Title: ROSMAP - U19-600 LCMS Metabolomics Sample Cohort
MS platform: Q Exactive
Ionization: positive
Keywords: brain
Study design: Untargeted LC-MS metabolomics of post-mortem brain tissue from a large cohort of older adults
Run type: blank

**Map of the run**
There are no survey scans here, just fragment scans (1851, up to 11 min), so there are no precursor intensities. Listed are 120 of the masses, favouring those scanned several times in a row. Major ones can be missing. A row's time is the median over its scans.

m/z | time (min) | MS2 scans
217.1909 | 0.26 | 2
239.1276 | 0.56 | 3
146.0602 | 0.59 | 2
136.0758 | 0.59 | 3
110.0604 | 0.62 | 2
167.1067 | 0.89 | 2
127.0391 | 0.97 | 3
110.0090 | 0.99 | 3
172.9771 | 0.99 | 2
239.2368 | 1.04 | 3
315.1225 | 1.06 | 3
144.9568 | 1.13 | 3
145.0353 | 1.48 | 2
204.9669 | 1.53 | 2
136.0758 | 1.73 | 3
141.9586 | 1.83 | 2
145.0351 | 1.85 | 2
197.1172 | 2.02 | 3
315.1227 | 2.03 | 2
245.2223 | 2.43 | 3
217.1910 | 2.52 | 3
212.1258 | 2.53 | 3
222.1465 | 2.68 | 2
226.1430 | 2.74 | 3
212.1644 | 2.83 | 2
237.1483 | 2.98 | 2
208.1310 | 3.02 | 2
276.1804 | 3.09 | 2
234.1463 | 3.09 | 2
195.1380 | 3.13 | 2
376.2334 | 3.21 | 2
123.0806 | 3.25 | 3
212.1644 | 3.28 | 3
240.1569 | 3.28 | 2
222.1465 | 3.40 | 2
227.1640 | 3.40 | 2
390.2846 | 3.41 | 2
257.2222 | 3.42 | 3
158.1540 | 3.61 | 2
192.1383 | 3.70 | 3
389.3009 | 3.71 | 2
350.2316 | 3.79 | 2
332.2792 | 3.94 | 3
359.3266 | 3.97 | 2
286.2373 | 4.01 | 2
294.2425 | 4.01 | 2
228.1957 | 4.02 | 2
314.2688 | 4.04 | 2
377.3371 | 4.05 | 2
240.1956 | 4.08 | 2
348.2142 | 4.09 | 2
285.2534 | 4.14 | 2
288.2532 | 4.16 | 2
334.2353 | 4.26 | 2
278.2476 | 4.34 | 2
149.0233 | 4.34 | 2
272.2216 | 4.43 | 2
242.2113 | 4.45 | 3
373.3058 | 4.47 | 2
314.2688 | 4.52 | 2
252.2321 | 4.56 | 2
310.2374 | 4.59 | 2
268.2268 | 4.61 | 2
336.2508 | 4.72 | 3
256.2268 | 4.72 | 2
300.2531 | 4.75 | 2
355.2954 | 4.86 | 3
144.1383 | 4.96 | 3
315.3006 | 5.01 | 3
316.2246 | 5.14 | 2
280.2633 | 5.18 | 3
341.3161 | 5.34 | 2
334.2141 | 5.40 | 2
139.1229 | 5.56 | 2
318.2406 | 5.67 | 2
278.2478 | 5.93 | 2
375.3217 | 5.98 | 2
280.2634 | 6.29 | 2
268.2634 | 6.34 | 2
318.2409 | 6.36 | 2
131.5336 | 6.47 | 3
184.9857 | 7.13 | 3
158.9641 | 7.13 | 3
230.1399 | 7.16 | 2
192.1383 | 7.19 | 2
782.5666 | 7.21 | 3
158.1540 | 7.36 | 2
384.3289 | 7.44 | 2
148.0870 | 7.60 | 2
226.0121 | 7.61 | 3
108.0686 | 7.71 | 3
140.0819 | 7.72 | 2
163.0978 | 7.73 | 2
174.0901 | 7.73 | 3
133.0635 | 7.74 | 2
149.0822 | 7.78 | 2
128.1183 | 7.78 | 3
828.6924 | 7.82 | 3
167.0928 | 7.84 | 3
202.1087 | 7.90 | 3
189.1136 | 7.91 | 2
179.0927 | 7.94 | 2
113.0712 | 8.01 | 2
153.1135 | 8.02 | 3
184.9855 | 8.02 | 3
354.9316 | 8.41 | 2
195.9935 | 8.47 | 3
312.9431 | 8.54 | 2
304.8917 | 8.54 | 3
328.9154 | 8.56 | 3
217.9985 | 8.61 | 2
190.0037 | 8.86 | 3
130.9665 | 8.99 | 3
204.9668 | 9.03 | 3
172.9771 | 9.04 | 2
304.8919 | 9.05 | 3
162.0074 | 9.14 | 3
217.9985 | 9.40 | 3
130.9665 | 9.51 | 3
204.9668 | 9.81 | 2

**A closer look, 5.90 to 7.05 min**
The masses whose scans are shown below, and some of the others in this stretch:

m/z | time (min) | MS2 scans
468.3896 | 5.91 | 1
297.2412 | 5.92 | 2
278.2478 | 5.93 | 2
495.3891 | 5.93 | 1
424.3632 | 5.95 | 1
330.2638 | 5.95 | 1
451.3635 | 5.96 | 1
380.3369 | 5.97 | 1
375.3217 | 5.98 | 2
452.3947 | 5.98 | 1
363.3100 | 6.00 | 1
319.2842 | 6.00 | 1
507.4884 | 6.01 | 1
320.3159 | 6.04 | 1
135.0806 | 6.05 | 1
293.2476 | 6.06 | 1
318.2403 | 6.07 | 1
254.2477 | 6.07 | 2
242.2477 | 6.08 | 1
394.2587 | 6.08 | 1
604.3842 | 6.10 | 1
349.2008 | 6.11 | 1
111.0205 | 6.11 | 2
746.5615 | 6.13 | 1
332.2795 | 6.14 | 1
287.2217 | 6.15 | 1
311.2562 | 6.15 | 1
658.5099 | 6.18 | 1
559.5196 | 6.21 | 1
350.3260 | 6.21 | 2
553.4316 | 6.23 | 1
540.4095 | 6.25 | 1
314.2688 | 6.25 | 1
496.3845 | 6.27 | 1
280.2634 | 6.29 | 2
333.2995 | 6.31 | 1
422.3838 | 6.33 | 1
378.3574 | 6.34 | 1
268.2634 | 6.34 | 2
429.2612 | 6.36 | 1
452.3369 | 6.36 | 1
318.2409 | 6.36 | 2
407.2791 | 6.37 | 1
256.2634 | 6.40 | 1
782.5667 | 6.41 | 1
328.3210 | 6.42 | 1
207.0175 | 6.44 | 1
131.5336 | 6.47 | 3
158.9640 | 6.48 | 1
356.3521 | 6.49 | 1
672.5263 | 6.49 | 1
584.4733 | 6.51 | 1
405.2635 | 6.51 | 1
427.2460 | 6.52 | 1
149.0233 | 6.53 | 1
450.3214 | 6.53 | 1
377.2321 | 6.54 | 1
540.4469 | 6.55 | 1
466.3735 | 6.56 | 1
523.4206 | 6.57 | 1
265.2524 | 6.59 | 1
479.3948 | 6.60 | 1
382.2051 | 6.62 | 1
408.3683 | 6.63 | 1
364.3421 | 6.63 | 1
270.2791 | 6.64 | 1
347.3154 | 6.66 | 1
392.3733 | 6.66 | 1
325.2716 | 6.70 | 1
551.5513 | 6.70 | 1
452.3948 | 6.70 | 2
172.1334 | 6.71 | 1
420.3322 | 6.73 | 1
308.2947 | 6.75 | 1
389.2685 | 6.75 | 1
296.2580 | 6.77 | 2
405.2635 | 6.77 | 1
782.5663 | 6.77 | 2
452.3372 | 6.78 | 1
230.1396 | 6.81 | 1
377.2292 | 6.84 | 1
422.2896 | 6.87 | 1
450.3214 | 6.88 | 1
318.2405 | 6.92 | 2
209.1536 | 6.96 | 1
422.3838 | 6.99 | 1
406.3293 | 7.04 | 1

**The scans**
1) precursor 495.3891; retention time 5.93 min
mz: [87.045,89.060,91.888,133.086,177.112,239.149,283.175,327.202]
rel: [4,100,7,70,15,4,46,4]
Ion C26H55O8+, likely [M+H]+ of C26H54O8; structure open. (p = 0.95). Class: Organooxygen compounds.
Peaks: 87.045: C4H7O2+; 89.060: C4H9O2+; 133.086: C6H13O3+; 177.112: C8H17O4+; 239.149: C10H23O6+; 327.202: C14H31O8+
Possible structures for C26H54O8 [M+H]+ (probability): Dodecylheptaglycol, CCCCCCCCCCCCOCCOCCOCCOCCOCCOCCOCCO (0.45); CCCCCCCC(CCCC)OCCOCCOCCOCCOCCOCCOCCO (0.04); CCCCCCCCCCC(C)OCCOCCOCCOCCOCCOCCOCCO (in silico) (0.03); other (0.48)

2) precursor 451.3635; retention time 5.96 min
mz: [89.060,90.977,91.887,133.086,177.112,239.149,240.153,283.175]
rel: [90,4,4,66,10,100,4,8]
Ion C24H51O7+, likely [M+H]+ of C24H50O7; structure open. (p = 0.88).
Peaks: 239.149: C10H23O6+; 283.175: C12H27O7+
Possible structures for C24H50O7 [M+H]+ (probability): Hexaethylene glycol monododecyl ether, CCCCCCCCCCCCOCCOCCOCCOCCOCCOCCO (0.13); other (0.87)

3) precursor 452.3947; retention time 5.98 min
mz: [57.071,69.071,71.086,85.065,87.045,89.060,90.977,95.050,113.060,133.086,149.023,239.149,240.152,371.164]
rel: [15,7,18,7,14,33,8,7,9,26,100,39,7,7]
Ion C24H54NO6+, likely [M+NH4]+ of C24H50O6; structure open. This scan alone may not settle the call. (p = 0.81).
Peaks: 57.071: C4H9+; 69.071: C5H9+; 71.086: C5H11+; 85.065: C5H9O+; 87.045: C4H7O2+; 95.050: C6H7O+; 113.060: C6H9O2+; 239.149: C10H23O6+
Possible structures for C24H50O6 [M+NH4]+ (probability): CCCCCCCCCCCCCCOCCOCCOCCOCCOCCO (0.39); other (0.61)

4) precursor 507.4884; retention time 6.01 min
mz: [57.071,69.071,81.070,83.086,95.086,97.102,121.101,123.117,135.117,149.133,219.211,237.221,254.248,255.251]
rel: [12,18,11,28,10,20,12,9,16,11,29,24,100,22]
Composition C32H63N2O2+; not identified further. (p = 0.91).
Peaks: 57.071: C4H9+; 69.071: C5H9+; 81.070: C6H9+; 83.086: C6H11+; 95.086: C7H11+; 97.102: C7H13+; 123.117: C9H15+; 135.117: C10H15+; 149.133: C11H17+; 219.211: C16H27+; 237.221: C16H29O+; 254.248: C16H32NO+

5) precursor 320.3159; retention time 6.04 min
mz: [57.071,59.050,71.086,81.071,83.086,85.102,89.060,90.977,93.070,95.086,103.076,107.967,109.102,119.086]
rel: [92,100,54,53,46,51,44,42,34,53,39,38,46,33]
Fragments with one fitting formula: 119.086 C9H11+, 109.102 C8H13+, 103.076 C5H11O2+, 95.086 C7H11+, 93.070 C7H9+, 89.060 C4H9O2+, 85.102 C6H13+, 83.086 C6H11+, 81.071 C6H9+. Possible markers: 89.060 (polyethylene glycol unit).

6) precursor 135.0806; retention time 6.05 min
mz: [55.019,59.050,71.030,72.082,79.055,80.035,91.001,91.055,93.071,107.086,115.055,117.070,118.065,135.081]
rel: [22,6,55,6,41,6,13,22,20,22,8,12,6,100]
Composition C9H11O+; not identified further. (p = 1.00).
Peaks: 55.019: C3H3O+; 59.050: C3H7O+; 79.055: C6H7+; 91.055: C7H7+; 93.071: C7H9+; 107.086: C8H11+; 117.070: C9H9+; 135.081: precursor

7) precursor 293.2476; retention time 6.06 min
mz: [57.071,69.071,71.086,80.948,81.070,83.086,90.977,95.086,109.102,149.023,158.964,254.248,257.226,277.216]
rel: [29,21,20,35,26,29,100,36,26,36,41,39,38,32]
Composition C19H33O2+; not identified further. (p = 0.99).
Peaks: 57.071: C4H9+; 69.071: C5H9+; 71.086: C5H11+; 81.070: C6H9+; 83.086: C6H11+; 95.086: C7H11+; 109.102: C8H13+; 277.216: C18H29O2+

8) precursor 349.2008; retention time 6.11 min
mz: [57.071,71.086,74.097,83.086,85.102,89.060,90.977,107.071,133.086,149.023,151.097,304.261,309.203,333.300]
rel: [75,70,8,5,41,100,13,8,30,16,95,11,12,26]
Ion C20H29O5+, likely [M+H]+ of C20H28O5; structure open. (p = 0.94). Class: Benzene and substituted derivatives.
Peaks: 57.071: C4H9+; 71.086: C5H11+; 83.086: C6H11+; 85.102: C6H13+; 107.071: C4H11O3+; 149.023: C8H5O3+; 151.097: C6H15O4+

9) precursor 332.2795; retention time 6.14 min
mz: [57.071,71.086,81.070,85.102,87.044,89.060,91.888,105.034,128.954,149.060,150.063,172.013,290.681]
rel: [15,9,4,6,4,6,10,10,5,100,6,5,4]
Best ion formula, uncertain: C18H38NO4+.

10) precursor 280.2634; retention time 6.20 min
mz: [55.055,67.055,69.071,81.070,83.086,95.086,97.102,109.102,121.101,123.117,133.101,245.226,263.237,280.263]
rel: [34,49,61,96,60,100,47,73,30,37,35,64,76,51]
A weak lead: FA 18:2 amide, C18H33NO, [M+H]+. (p = 0.66).
Peaks: 55.055: C4H7+; 67.055: C5H7+; 69.071: C5H9+; 81.070: C6H9+; 83.086: C6H11+; 95.086: C7H11+; 97.102: C7H13+; 109.102: C8H13+; 123.117: C9H15+; 133.101: C10H13+; 245.226: C18H29+; 263.237: C18H31O+; 280.263: precursor

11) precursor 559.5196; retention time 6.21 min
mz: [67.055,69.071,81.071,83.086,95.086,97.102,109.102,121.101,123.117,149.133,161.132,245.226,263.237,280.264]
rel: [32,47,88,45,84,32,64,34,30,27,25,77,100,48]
Comes out with scan 10, and together they fit one molecule, C18H33NO, as [M+H]+ there and [2M+H]+ here. The ion is then C36H67N2O2+.
Peaks: 67.055: C5H7+; 69.071: C5H9+; 81.071: C6H9+; 83.086: C6H11+; 95.086: C7H11+; 97.102: C7H13+; 109.102: C8H13+; 123.117: C9H15+; 149.133: C11H17+; 161.132: C12H17+; 245.226: C18H29+; 263.237: C18H31O+; 280.264: C18H34NO+

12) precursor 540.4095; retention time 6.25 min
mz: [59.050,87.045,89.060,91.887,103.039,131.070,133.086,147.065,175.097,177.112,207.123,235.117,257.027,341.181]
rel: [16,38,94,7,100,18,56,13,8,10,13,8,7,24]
Ion C27H58NO9+, likely [M+NH4]+ of C27H54O9; structure open. (p = 0.94). Class: Carboxylic acids and derivatives.
Peaks: 59.050: C3H7O+; 87.045: C4H7O2+; 89.060: C4H9O2+; 103.039: C4H7O3+; 131.070: C6H11O3+; 133.086: C6H13O3+; 147.065: C6H11O4+; 175.097: C8H15O4+; 177.112: C8H17O4+; 207.123: C9H19O5+; 341.181: C14H29O9+
Possible structures for C27H54O9 [M+NH4]+ (probability): CCCCCCCCCCCCCOCCOCCOCCOCCOCCOCCOCC(=O)O (0.13); other (0.87)

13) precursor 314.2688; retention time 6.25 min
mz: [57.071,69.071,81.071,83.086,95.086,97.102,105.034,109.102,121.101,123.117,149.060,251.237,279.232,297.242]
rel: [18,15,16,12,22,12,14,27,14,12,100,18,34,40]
Ion C18H36NO3+, likely [M+NH4]+ of C18H32O3; structure open. (p = 0.98).
Peaks: 57.071: C4H9+; 69.071: C5H9+; 81.071: C6H9+; 83.086: C6H11+; 95.086: C7H11+; 97.102: C7H13+; 105.034: C7H5O+; 109.102: C8H13+; 123.117: C9H15+; 279.232: C18H31O2+

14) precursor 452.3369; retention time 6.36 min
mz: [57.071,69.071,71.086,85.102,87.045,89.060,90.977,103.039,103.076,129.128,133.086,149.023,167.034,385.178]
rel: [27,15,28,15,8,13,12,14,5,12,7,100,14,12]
Ion C26H46NO5+, likely [M+NH4]+ of C26H42O5; structure open. (p = 0.93). Class: Benzene and substituted derivatives.
Peaks: 57.071: C4H9+; 69.071: C5H9+; 71.086: C5H11+; 85.102: C6H13+; 87.045: C4H7O2+; 103.039: C4H7O3+; 103.076: C5H11O2+; 129.128: C8H17O+; 149.023: C8H5O3+; 167.034: C8H7O4+

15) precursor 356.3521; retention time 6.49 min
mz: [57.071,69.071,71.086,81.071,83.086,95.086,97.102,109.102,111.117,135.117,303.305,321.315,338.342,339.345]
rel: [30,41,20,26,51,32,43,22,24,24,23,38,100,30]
Ion C22H46NO2+, likely [M+H]+ of C22H45NO2; structure open. (p = 0.92). Class: Fatty Acyls.
Peaks: 57.071: C4H9+; 69.071: C5H9+; 71.086: C5H11+; 81.071: C6H9+; 83.086: C6H11+; 95.086: C7H11+; 97.102: C7H13+; 109.102: C8H13+; 111.117: C8H15+; 135.117: C10H15+; 303.305: C22H39+; 338.342: C22H44NO+

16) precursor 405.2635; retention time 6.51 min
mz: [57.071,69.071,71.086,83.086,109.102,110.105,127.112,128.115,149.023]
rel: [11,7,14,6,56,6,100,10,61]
Ion C24H37O5+, likely [M+H]+ of C24H36O5; structure open. (p = 0.96). Class: Benzene and substituted derivatives.
Peaks: 57.071: C4H9+; 69.071: C5H9+; 71.086: C5H11+; 83.086: C6H11+; 109.102: C8H13+; 127.112: C8H15O+; 149.023: C8H5O3+

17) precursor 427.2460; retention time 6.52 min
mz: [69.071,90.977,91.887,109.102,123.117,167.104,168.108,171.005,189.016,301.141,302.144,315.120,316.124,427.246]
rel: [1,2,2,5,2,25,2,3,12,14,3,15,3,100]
Elutes with scan 16, and the two masses fit one molecule, C24H36O5, as [M+H]+ there and [M+Na]+ here. The ion is then C24H36NaO5+.
Peaks: 69.071: C5H9+; 109.102: C8H13+; 123.117: C9H15+; 167.104: C8H16NaO2+; 189.016: C8H6NaO4+; 315.120: C16H20NaO5+; 427.246: precursor
Possible structures for C24H36O5 [M+Na]+ (probability): CCCCC(CC)COC(=O)c1ccccc1C(=O)OCC(CC)CCC(C)=O (in silico) (0.08); 2-O-octanoyl 1-O-octyl benzene-1,2-dicarboxylate, CCCCCCCCOC(=O)c1ccccc1C(=O)OC(=O)CCCCCCC (0.05); other (0.87)

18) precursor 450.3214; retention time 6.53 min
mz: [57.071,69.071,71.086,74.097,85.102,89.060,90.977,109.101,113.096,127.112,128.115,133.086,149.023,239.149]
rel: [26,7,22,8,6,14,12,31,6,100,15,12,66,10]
Composition C26H44NO5+; not identified further. (p = 0.95). Class: Benzene and substituted derivatives.
Peaks: 57.071: C4H9+; 69.071: C5H9+; 71.086: C5H11+; 85.102: C6H13+; 109.101: C8H13+; 113.096: C7H13O+; 127.112: C8H15O+; 149.023: C8H5O3+

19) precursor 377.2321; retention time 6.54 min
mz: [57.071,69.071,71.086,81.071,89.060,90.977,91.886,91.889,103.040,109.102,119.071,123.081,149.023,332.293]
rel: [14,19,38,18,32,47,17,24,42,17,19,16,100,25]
Composition C22H33O5+; not identified further. (p = 0.99).
Peaks: 57.071: C4H9+; 69.071: C5H9+; 71.086: C5H11+; 81.071: C6H9+; 103.040: C4H7O3+; 109.102: C8H13+; 119.071: C5H11O3+; 123.081: C8H11O+; 149.023: C8H5O3+

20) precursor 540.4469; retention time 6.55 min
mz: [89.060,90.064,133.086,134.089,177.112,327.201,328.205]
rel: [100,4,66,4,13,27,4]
Tentatively CCCCCCCCCCCCCCOCCOCCOCCOCCOCCOCCOCCO or a related isomer (C28H58O8, [M+NH4]+). (p = 0.60) Class: Organooxygen compounds.

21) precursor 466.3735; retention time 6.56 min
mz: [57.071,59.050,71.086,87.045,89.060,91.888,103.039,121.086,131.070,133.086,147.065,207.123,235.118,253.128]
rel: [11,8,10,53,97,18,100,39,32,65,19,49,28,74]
Ion C24H52NO7+, likely [M+NH4]+ of C24H48O7; structure open. (p = 0.81).
Peaks: 57.071: C4H9+; 59.050: C3H7O+; 71.086: C5H11+; 87.045: C4H7O2+; 103.039: C4H7O3+; 131.070: C6H11O3+; 147.065: C6H11O4+; 207.123: C9H19O5+; 235.118: C10H19O6+; 253.128: C10H21O7+

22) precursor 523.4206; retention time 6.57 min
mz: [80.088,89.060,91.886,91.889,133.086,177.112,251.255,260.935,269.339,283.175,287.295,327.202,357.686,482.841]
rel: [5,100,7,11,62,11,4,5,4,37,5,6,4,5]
Appears at about the same time as scan 20, and the two masses fit one molecule, C28H58O8, as [M+NH4]+ there and [M+H]+ here. That would make the ion C28H59O8+.
Peaks: 283.175: C12H27O7+; 287.295: C18H39O2+; 327.202: C14H31O8+
Possible structures for C28H58O8 [M+H]+ (probability): CCCCCCCCCCCCCCOCCOCCOCCOCCOCCOCCOCCO (0.40); CCCCCCCCCCCCC(C)OCCOCCOCCOCCOCCOCCOCCO (in silico) (0.04); other (0.56)

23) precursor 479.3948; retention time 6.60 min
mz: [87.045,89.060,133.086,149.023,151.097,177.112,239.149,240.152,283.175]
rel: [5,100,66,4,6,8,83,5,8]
Ion C26H55O7+, likely [M+H]+ of C26H54O7; structure open. (p = 0.94). Class: Organooxygen compounds.
Peaks: 87.045: C4H7O2+; 151.097: C6H15O4+; 239.149: C10H23O6+
Possible structures for C26H54O7 [M+H]+ (probability): 3,6,9,12,15,18-Hexaoxadotriacontan-1-ol, CCCCCCCCCCCCCCOCCOCCOCCOCCOCCOCCO (0.29); CCCCCCCCCCCCC(C)OCCOCCOCCOCCOCCOCCO (in silico) (0.05); other (0.66)

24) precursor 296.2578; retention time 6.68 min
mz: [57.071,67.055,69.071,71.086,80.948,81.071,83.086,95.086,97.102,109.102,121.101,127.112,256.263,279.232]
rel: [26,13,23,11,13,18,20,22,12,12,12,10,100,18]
Composition C18H34NO2+; not identified further. (p = 1.00).
Peaks: 57.071: C4H9+; 67.055: C5H7+; 69.071: C5H9+; 71.086: C5H11+; 81.071: C6H9+; 83.086: C6H11+; 95.086: C7H11+; 97.102: C7H13+; 109.102: C8H13+; 127.112: C8H15O+; 279.232: C18H31O2+

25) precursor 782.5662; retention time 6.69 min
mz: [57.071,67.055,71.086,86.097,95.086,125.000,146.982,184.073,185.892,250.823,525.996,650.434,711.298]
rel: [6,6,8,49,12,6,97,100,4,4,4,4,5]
Composition C42H82NNaO8P+; not identified further. (p = 0.95). Class: Glycerophospholipids.
Peaks: 57.071: C4H9+; 67.055: C5H7+; 71.086: C5H11+; 86.097: C5H12N+; 95.086: C7H11+; 146.982: C2H5NaO4P+

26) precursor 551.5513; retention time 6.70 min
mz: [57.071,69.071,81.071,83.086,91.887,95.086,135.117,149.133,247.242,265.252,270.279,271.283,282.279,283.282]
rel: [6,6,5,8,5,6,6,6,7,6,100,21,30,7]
Composition C35H71N2O2+; not identified further. (p = 0.99).
Peaks: 57.071: C4H9+; 69.071: C5H9+; 81.071: C6H9+; 83.086: C6H11+; 95.086: C7H11+; 135.117: C10H15+; 149.133: C11H17+; 265.252: C18H33O+; 270.279: C17H36NO+; 282.279: C18H36NO+

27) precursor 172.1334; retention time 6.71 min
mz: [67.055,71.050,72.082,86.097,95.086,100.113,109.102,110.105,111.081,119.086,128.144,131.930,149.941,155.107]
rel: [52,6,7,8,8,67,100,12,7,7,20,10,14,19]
Composition C9H18NO2+; not identified further. (p = 1.00).
Peaks: 67.055: C5H7+; 71.050: C4H7O+; 95.086: C7H11+; 109.102: C8H13+; 111.081: C7H11O+; 119.086: C9H11+; 155.107: C9H15O2+

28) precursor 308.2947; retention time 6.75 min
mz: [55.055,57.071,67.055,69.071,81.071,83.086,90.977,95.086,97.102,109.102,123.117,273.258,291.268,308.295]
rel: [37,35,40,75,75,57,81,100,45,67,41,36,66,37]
Composition C20H38NO+; not identified further. (p = 0.97).
Peaks: 55.055: C4H7+; 57.071: C4H9+; 67.055: C5H7+; 69.071: C5H9+; 81.071: C6H9+; 83.086: C6H11+; 95.086: C7H11+; 97.102: C7H13+; 109.102: C8H13+; 123.117: C9H15+; 273.258: C20H33+; 291.268: C20H35O+; 308.295: precursor

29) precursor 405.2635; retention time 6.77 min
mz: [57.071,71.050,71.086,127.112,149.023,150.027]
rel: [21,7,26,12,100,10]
Composition C24H37O5+; not identified further. (p = 0.93). Class: Benzene and substituted derivatives.
Peaks: 57.071: C4H9+; 71.050: C4H7O+; 71.086: C5H11+; 127.112: C8H15O+; 149.023: C8H5O3+

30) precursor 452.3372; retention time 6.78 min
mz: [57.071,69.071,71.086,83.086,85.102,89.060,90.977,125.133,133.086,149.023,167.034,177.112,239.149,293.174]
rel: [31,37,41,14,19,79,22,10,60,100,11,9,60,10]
Ion C26H46NO5+, likely [M+NH4]+ of C26H42O5; structure open. (p = 0.79).
Peaks: 57.071: C4H9+; 69.071: C5H9+; 71.086: C5H11+; 83.086: C6H11+; 85.102: C6H13+; 125.133: C9H17+; 149.023: C8H5O3+; 167.034: C8H7O4+

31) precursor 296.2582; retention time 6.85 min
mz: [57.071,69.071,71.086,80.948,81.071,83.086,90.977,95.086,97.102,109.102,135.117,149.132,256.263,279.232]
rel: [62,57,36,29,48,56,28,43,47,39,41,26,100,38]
Composition C18H34NO2+; not identified further. (p = 0.97).
Peaks: 57.071: C4H9+; 69.071: C5H9+; 71.086: C5H11+; 81.071: C6H9+; 83.086: C6H11+; 95.086: C7H11+; 97.102: C7H13+; 109.102: C8H13+; 135.117: C10H15+; 149.132: C11H17+; 279.232: C18H31O2+

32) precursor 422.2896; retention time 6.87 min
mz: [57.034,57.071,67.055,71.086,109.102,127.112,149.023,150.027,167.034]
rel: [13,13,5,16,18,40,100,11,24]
Ion C24H40NO5+, likely [M+NH4]+ of C24H36O5; structure open. (p = 0.89). Class: Benzene and substituted derivatives.
Peaks: 57.034: C3H5O+; 57.071: C4H9+; 67.055: C5H7+; 71.086: C5H11+; 109.102: C8H13+; 127.112: C8H15O+; 149.023: C8H5O3+; 167.034: C8H7O4+

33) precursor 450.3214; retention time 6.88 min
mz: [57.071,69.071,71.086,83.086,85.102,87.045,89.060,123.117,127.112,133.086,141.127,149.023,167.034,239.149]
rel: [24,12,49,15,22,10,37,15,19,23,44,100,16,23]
Composition C26H44NO5+; not identified further. (p = 0.95). Class: Benzene and substituted derivatives.
Peaks: 57.071: C4H9+; 69.071: C5H9+; 71.086: C5H11+; 83.086: C6H11+; 85.102: C6H13+; 87.045: C4H7O2+; 123.117: C9H15+; 127.112: C8H15O+; 141.127: C9H17O+; 149.023: C8H5O3+; 167.034: C8H7O4+

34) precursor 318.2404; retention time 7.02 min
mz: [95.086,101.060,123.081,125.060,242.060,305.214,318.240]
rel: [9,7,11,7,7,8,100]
Composition C18H33NNaO2+; not identified further. This ion alone may not settle the call. (p = 0.98).
Peaks: 95.086: C7H11+; 101.060: C5H9O2+; 123.081: C8H11O+; 125.060: C7H9O2+; 318.240: precursor

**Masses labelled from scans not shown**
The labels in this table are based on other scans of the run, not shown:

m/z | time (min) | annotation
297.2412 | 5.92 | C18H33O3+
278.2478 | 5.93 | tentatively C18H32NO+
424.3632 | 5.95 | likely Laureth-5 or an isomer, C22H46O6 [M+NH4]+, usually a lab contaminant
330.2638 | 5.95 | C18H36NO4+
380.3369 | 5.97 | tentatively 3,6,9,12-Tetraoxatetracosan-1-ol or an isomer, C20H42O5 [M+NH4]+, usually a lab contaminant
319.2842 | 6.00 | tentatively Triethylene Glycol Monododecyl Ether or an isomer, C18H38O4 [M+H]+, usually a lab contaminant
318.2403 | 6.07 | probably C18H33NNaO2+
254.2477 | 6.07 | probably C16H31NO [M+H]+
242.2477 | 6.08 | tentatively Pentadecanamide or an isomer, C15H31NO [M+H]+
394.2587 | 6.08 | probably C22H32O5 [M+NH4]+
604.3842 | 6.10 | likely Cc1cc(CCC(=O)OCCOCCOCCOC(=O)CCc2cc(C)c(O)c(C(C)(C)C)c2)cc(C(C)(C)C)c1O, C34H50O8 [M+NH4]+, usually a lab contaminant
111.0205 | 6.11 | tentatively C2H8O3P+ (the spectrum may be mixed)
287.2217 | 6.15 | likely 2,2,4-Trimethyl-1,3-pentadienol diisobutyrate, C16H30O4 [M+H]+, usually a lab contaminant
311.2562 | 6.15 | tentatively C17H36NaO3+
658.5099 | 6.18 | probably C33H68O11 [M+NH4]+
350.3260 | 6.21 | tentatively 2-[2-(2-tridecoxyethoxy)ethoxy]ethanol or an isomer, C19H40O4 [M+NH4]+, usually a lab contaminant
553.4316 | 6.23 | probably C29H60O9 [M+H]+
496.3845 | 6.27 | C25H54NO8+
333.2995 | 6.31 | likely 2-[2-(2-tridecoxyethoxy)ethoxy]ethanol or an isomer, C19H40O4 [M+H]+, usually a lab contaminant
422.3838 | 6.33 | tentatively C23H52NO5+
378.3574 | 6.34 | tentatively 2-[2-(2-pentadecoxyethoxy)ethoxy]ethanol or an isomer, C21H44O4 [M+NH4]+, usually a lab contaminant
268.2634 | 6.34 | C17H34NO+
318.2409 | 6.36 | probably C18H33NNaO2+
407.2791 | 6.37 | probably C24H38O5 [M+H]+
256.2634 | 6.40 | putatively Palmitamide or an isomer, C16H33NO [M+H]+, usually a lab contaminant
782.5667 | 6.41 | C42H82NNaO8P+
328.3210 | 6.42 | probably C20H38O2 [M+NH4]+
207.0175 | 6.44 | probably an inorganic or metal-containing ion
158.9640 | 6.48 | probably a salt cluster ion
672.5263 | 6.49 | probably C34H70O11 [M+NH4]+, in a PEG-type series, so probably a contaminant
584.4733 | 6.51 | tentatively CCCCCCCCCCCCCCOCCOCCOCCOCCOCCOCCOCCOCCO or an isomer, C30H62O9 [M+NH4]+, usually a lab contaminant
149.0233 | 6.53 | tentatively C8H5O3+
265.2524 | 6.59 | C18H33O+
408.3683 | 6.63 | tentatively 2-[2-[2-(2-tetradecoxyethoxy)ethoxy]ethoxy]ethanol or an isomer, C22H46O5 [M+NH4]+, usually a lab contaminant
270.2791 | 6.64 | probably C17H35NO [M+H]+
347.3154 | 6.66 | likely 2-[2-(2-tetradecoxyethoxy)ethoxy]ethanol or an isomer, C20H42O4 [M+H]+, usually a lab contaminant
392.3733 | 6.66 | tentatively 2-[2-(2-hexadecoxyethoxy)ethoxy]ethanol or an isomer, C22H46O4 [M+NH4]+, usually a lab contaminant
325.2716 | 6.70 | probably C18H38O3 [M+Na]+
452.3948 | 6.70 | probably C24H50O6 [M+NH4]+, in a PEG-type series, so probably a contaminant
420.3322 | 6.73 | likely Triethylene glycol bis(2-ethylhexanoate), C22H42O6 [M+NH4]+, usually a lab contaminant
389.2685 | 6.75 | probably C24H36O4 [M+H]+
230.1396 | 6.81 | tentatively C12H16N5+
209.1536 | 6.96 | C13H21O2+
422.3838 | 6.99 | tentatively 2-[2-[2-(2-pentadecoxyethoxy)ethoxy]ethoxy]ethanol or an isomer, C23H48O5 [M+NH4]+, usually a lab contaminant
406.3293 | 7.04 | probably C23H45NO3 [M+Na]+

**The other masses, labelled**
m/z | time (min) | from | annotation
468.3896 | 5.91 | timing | probably [M+NH4]+ of the molecule that gives 451.3635 (C24H50O7)
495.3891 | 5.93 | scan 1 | probably C26H54O8 [M+H]+
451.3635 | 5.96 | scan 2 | probably C24H50O7 [M+H]+
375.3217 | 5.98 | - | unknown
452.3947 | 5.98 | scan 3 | probably C24H50O6 [M+NH4]+
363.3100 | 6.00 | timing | probably [M+H]+ of the molecule that gives 380.3369 (tentatively 3,6,9,12-Tetraoxatetracosan-1-ol or an isomer), usually a lab contaminant
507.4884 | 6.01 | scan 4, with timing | probably [2M+H]+ of the molecule that gives 254.2477 (C16H31NO)
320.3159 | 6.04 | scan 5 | unknown
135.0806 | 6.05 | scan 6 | C9H11O+
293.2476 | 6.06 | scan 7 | C19H33O2+
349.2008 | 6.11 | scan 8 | probably C20H28O5 [M+H]+
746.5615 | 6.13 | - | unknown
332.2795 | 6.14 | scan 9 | tentatively C18H38NO4+
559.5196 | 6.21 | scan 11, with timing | probably [2M+H]+ of the molecule that gives 280.2634 (tentatively FA 18:2 amide)
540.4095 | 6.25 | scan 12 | probably C27H54O9 [M+NH4]+
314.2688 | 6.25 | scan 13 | probably C18H32O3 [M+NH4]+
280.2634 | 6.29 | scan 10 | tentatively FA 18:2 amide, C18H33NO [M+H]+
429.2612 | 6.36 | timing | probably [M+Na]+ of the molecule that gives 407.2791 (C24H38O5)
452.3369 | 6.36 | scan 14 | probably C26H42O5 [M+NH4]+
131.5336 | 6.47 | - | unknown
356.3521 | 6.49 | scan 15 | probably C22H45NO2 [M+H]+
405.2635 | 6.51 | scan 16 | probably C24H36O5 [M+H]+
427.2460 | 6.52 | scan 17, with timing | probably [M+Na]+ of the molecule that gives 405.2635 (C24H36O5)
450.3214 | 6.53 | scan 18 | C26H44NO5+
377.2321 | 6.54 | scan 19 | C22H33O5+
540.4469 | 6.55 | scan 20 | tentatively CCCCCCCCCCCCCCOCCOCCOCCOCCOCCOCCOCCO or an isomer, C28H58O8 [M+NH4]+, usually a lab contaminant
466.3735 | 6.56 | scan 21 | probably C24H48O7 [M+NH4]+
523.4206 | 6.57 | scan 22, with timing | probably [M+H]+ of the molecule that gives 540.4469 (tentatively CCCCCCCCCCCCCCOCCOCCOCCOCCOCCOCCOCCO or an isomer), usually a lab contaminant
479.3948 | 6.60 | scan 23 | probably C26H54O7 [M+H]+
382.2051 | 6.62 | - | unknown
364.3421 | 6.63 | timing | probably [M+NH4]+ of the molecule that gives 347.3154 (likely 2-[2-(2-tetradecoxyethoxy)ethoxy]ethanol or an isomer), usually a lab contaminant
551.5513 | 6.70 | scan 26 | C35H71N2O2+
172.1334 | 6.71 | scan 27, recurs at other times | C9H18NO2+ (perhaps background, or a peak's tail)
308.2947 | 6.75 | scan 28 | C20H38NO+
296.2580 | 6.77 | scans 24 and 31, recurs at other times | C18H34NO2+ (perhaps background, or a peak's tail)
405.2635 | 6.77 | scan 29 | C24H37O5+
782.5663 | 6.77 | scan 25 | C42H82NNaO8P+
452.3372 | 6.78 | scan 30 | probably C26H42O5 [M+NH4]+
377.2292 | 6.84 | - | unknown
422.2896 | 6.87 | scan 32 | probably C24H36O5 [M+NH4]+
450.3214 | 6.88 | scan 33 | C26H44NO5+
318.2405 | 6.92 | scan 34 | probably C18H33NNaO2+

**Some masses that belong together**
- At 5.96 min, 2 masses probably come from one molecule, C24H50O7: 451.3635 [M+H]+ and 468.3896 [M+NH4]+.
- At 5.97 min, 2 masses probably come from one molecule, tentatively 3,6,9,12-Tetraoxatetracosan-1-ol or an isomer (C20H42O5), usually a lab contaminant: 380.3369 [M+NH4]+ and 363.3100 [M+H]+.
- At 6.07 min, 2 masses probably come from one molecule, C16H31NO: 254.2477 [M+H]+ and 507.4884 [2M+H]+.
- At 6.29 min, 2 masses probably come from one molecule, tentatively FA 18:2 amide (C18H33NO): 280.2634 [M+H]+ and 559.5196 [2M+H]+.
- At 6.37 min, 2 masses probably come from one molecule, C24H38O5: 407.2791 [M+H]+ and 429.2612 [M+Na]+.
- At 6.51 min, 2 masses probably come from one molecule, C24H36O5: 405.2635 [M+H]+ and 427.2460 [M+Na]+.
- At 6.55 min, 2 masses probably come from one molecule, tentatively CCCCCCCCCCCCCCOCCOCCOCCOCCOCCOCCOCCO or an isomer (C28H58O8), usually a lab contaminant: 540.4469 [M+NH4]+ and 523.4206 [M+H]+.
- At 6.66 min, 2 masses probably come from one molecule, likely 2-[2-(2-tetradecoxyethoxy)ethoxy]ethanol or an isomer (C20H42O4), usually a lab contaminant: 347.3154 [M+H]+ and 364.3421 [M+NH4]+.